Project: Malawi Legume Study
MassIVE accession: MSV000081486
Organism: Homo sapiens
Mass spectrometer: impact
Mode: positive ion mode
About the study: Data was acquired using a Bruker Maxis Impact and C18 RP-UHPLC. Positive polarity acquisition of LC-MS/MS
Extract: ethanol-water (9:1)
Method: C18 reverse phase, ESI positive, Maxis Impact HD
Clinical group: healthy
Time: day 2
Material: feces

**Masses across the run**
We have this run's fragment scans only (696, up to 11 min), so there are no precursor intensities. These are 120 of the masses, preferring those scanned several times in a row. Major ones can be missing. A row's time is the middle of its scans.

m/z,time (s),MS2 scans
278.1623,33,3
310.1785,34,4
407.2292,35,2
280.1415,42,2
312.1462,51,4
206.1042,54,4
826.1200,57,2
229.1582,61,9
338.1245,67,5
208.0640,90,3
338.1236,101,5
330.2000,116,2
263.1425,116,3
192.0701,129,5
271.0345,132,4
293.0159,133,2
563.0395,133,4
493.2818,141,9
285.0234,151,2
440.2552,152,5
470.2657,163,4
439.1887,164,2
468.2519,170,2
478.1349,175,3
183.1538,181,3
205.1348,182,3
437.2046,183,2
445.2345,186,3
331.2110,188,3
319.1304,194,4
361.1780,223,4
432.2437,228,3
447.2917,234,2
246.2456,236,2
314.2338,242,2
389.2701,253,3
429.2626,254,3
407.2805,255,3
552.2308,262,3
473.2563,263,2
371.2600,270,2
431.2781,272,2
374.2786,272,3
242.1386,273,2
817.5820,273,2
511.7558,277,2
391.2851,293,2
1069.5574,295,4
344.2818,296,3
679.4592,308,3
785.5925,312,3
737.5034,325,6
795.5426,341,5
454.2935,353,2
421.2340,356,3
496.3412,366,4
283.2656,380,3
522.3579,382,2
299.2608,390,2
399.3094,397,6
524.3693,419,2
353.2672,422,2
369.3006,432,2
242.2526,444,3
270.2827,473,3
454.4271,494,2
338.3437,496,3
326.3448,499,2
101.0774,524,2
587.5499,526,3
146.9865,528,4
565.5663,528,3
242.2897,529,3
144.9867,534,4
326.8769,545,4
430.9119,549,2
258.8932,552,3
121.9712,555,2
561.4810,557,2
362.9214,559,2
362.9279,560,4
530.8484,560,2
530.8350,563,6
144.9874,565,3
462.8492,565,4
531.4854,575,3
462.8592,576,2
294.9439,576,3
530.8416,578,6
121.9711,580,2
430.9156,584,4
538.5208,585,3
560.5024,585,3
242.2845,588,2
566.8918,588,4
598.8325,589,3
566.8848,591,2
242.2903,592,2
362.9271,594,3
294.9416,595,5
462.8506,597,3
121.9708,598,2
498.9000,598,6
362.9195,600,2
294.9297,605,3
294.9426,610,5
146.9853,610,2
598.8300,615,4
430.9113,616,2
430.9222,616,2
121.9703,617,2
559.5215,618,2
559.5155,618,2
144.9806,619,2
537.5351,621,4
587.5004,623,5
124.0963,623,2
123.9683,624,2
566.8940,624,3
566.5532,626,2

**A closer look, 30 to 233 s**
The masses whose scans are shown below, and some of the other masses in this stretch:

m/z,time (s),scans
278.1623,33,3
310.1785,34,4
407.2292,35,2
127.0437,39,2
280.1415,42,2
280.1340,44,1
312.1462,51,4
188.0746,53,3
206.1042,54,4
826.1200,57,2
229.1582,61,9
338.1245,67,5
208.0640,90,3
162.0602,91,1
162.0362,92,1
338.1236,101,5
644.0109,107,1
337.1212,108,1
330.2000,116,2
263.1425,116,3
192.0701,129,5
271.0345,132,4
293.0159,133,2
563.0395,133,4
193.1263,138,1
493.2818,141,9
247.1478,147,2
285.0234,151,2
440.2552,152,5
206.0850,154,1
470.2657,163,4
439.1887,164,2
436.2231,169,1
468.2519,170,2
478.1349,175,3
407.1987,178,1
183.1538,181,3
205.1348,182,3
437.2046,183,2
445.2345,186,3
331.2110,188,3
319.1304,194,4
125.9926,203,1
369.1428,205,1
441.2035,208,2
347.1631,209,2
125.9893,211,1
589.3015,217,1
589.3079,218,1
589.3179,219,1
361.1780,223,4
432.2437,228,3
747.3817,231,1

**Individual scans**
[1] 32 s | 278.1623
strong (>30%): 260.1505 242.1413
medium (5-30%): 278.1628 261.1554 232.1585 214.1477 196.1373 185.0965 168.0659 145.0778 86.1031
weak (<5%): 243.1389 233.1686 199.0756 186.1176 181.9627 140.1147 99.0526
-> Ion formula probably C12H24NO6+. This scan alone may not settle the call.

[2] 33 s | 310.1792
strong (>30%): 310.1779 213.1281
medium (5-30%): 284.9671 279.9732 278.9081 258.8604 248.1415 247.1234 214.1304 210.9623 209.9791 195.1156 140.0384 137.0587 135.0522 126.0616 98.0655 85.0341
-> Ion formula probably C20H24NO2+.

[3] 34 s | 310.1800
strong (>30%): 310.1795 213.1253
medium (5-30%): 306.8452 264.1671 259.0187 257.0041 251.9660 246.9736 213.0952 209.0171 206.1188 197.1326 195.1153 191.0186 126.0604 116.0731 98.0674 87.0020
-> Ion formula probably C20H24NO2+.

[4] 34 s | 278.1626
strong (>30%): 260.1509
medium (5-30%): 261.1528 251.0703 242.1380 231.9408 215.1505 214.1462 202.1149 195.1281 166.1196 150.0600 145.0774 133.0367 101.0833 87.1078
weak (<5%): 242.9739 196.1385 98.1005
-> Losses from the precursor: H2O to 260.1509, CH2O2 + H2O to 214.1462. No formula scored well. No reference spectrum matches.

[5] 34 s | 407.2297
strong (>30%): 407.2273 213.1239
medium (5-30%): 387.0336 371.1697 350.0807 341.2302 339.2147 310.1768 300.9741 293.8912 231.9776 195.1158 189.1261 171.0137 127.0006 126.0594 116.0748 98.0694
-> Ion formula probably C20H31N4O5+.

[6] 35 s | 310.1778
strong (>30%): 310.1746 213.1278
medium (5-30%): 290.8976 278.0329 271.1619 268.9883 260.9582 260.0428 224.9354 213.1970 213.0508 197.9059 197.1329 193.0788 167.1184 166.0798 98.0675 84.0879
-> C15H24N3O4+; most likely C15H23N3O4 as [M+H]+. No structure assigned. This scan alone may not settle the call. Estimated probability 0.74.
Chance of each structure for C15H23N3O4 [M+H]+:
- Pro-Pro-Pro, O=C(O)C1CCCN1C(=O)C1CCCN1C(=O)C1CCCN1, p=0.16
- not listed, p=0.84
Peak formulas, by exact mass:
- 167.1184: C9H15N2O+
- 310.1746: precursor

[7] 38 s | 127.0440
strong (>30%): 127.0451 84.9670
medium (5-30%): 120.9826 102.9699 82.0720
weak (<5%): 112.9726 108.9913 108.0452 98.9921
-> Reads as inorganic or metal-containing ion. Estimated probability 0.80.

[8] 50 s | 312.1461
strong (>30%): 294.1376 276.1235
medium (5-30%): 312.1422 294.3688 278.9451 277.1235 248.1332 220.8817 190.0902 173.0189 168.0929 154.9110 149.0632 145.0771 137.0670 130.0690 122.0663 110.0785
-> Ion formula C15H22NO6+; adduct and structure open. This scan alone may not settle the call.

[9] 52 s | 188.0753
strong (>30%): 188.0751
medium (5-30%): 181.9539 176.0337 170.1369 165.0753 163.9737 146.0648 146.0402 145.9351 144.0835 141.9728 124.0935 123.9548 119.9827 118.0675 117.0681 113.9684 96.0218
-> Ion formula probably C8H14NO2S+. This scan alone may not settle the call.

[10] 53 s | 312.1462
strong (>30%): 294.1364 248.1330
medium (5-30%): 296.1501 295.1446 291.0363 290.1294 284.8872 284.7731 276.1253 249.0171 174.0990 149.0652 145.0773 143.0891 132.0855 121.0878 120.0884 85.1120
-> Ion formula C15H22NO6+; adduct and structure open. This scan alone may not settle the call.

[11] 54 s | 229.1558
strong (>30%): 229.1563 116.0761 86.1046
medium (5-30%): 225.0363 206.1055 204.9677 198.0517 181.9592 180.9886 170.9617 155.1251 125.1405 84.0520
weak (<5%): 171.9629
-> Ion formula probably C11H21N2O3+. This scan alone may not settle the call. Much of the strong signal is not assigned to this ion.

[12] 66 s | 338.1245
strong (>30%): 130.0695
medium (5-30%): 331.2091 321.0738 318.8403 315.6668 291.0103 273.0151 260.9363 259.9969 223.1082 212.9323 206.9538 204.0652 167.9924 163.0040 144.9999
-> Ion formula C16H20NO7+; adduct and structure open. This scan alone may not settle the call.

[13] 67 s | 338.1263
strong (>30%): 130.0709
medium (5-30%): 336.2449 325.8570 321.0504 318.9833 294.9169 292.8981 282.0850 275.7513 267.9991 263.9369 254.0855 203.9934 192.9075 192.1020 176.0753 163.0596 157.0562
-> Ion formula probably C16H20NO7+. This scan alone may not settle the call.

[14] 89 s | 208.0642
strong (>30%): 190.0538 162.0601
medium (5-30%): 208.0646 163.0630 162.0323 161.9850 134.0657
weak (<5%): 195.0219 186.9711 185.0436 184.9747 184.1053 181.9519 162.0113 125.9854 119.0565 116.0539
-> Ion formula probably C7H14NO4S+. This scan alone may not settle the call.

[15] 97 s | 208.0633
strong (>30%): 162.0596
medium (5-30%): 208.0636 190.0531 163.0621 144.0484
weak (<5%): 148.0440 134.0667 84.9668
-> C7H14NO4S+; most likely C7H13NO4S as [M+H]+. No structure assigned. This scan alone may not settle the call. Estimated probability 0.74.
Peak formulas, by exact mass:
- 144.0484: C6H10NOS+
- 162.0596: C6H12NO2S+
- 190.0531: C7H12NO3S+
- 208.0636: precursor

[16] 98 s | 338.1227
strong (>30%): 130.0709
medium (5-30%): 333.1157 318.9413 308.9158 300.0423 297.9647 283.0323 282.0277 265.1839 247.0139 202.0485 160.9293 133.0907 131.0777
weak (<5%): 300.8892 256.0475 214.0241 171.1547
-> Ion formula probably C16H20NO7+. This scan alone may not settle the call.

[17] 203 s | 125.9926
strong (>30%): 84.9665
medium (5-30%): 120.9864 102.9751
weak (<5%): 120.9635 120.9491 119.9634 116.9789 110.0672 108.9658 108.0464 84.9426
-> Reads as inorganic or metal-containing ion. Estimated probability 0.80.

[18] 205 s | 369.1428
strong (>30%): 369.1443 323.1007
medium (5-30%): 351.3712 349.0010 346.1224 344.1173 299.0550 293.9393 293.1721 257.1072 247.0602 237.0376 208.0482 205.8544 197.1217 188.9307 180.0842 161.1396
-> Ion formula probably C18H22N2NaO5+. This ion alone may not settle the call.

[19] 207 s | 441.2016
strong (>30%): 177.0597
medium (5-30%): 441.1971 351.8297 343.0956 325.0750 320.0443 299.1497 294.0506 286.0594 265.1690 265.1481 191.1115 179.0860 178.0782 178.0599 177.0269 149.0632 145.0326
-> Ion formula probably C24H29N2O6+. Much of the strong signal is not assigned to this ion.

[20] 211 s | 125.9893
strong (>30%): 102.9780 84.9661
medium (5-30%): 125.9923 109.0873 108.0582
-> Reads as inorganic or metal-containing ion. Estimated probability 0.80.

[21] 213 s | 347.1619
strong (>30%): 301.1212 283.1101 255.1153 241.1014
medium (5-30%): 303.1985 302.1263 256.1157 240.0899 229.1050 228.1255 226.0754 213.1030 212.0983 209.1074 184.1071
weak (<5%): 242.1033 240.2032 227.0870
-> Ion formula probably C18H23N2O5+. This scan alone may not settle the call.

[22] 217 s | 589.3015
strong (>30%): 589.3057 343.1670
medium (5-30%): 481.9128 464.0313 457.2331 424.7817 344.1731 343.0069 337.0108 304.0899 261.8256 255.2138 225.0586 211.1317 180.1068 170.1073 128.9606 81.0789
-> Tentatively C=CC1=C(C)C(CC2=NC(=Cc3[nH]c(CC4NC(=O)C(C)=C4CC)c(C)c3CCC(=O)O)C(CCC(=O)O)=C2C)NC1=O (C33H40N4O6, [M+H]+). Estimated probability 0.67.
Chance of each structure for C33H40N4O6 [M+H]+:
- C=CC1=C(C)C(CC2=NC(=Cc3[nH]c(CC4NC(=O)C(C)=C4CC)c(C)c3CCC(=O)O)C(CCC(=O)O)=C2C)NC1=O, p=0.67
- not listed, p=0.33
Peak formulas, by exact mass:
- 457.2331: C25H33N2O6+
- 589.3057: precursor

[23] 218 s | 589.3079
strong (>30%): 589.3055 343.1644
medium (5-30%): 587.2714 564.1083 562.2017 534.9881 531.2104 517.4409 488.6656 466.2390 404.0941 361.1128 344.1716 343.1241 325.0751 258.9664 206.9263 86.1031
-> Tentatively C=CC1=C(C)C(CC2=NC(=Cc3[nH]c(CC4NC(=O)C(C)=C4CC)c(C)c3CCC(=O)O)C(CCC(=O)O)=C2C)NC1=O (C33H40N4O6, [M+H]+). This scan alone may not settle the call. Estimated probability 0.61.
Chance of each structure for C33H40N4O6 [M+H]+:
- C=CC1=C(C)C(CC2=NC(=Cc3[nH]c(CC4NC(=O)C(C)=C4CC)c(C)c3CCC(=O)O)C(CCC(=O)O)=C2C)NC1=O, p=0.61
- not listed, p=0.39
Peak formulas, by exact mass:
- 343.1644: C19H23N2O4+
- 361.1128: C16H17N4O6+
- 466.2390: C31H32NO3+
- 589.3055: precursor

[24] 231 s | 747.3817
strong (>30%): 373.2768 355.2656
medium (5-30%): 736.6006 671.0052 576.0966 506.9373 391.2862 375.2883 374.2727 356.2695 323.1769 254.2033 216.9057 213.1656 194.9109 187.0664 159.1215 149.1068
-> C36H59O16+; most likely C36H58O16 as [M+H]+. No structure assigned. Estimated probability 0.74.
Peak formulas, by exact mass:
- 213.1656: C16H21+
- 355.2656: C24H35O2+
- 373.2768: C24H37O3+
- 375.2883: C24H39O3+
- 391.2862: C24H39O4+

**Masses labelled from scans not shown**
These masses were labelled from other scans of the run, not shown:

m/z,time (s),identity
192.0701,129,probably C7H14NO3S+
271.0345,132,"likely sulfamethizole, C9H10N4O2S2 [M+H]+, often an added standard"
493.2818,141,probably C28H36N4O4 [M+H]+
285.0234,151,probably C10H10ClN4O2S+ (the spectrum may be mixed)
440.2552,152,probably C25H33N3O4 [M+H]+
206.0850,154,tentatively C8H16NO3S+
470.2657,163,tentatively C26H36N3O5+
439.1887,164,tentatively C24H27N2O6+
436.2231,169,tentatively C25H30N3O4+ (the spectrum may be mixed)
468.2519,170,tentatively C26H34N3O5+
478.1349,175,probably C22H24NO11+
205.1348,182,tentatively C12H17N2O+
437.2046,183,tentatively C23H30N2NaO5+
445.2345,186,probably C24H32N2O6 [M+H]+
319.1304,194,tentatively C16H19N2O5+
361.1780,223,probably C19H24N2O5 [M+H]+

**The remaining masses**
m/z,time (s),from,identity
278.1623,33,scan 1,tentatively C12H24NO6+
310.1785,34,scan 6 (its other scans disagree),probably C15H23N3O4 [M+H]+
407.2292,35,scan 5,tentatively C20H31N4O5+
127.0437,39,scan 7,probably an inorganic or metal-containing ion
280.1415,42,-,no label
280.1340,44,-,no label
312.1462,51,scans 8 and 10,probably C15H22NO6+
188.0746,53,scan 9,tentatively C8H14NO2S+
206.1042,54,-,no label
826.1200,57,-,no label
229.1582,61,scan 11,tentatively C11H21N2O3+ (the spectrum may be mixed)
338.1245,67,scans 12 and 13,probably C16H20NO7+
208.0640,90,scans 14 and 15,probably C7H13NO4S [M+H]+
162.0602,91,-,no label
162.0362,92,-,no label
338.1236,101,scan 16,tentatively C16H20NO7+
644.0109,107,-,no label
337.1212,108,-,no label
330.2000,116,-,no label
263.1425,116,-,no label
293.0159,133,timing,"probably [M+Na]+ of the molecule that gives 271.0345 (likely sulfamethizole), often an added standard"
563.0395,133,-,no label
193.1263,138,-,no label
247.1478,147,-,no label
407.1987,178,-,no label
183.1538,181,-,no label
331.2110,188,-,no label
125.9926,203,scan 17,probably an inorganic or metal-containing ion
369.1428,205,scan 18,tentatively C18H22N2NaO5+
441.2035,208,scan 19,tentatively C24H29N2O6+ (the spectrum may be mixed)
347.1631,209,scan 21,tentatively C18H23N2O5+
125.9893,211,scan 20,probably an inorganic or metal-containing ion
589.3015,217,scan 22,"tentatively C=CC1=C(C)C(CC2=NC(=Cc3[nH]c(CC4NC(=O)C(C)=C4CC)c(C)c3CCC(=O)O)C(CCC(=O)O)=C2C)NC1=O, C33H40N4O6 [M+H]+"
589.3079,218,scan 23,"tentatively C=CC1=C(C)C(CC2=NC(=Cc3[nH]c(CC4NC(=O)C(C)=C4CC)c(C)c3CCC(=O)O)C(CCC(=O)O)=C2C)NC1=O, C33H40N4O6 [M+H]+"
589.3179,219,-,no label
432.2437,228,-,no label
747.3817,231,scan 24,probably C36H58O16 [M+H]+

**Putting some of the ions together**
- At 132 s, 2 masses probably come from one molecule, likely sulfamethizole (C9H10N4O2S2), often an added standard: 271.0345 [M+H]+ and 293.0159 [M+Na]+.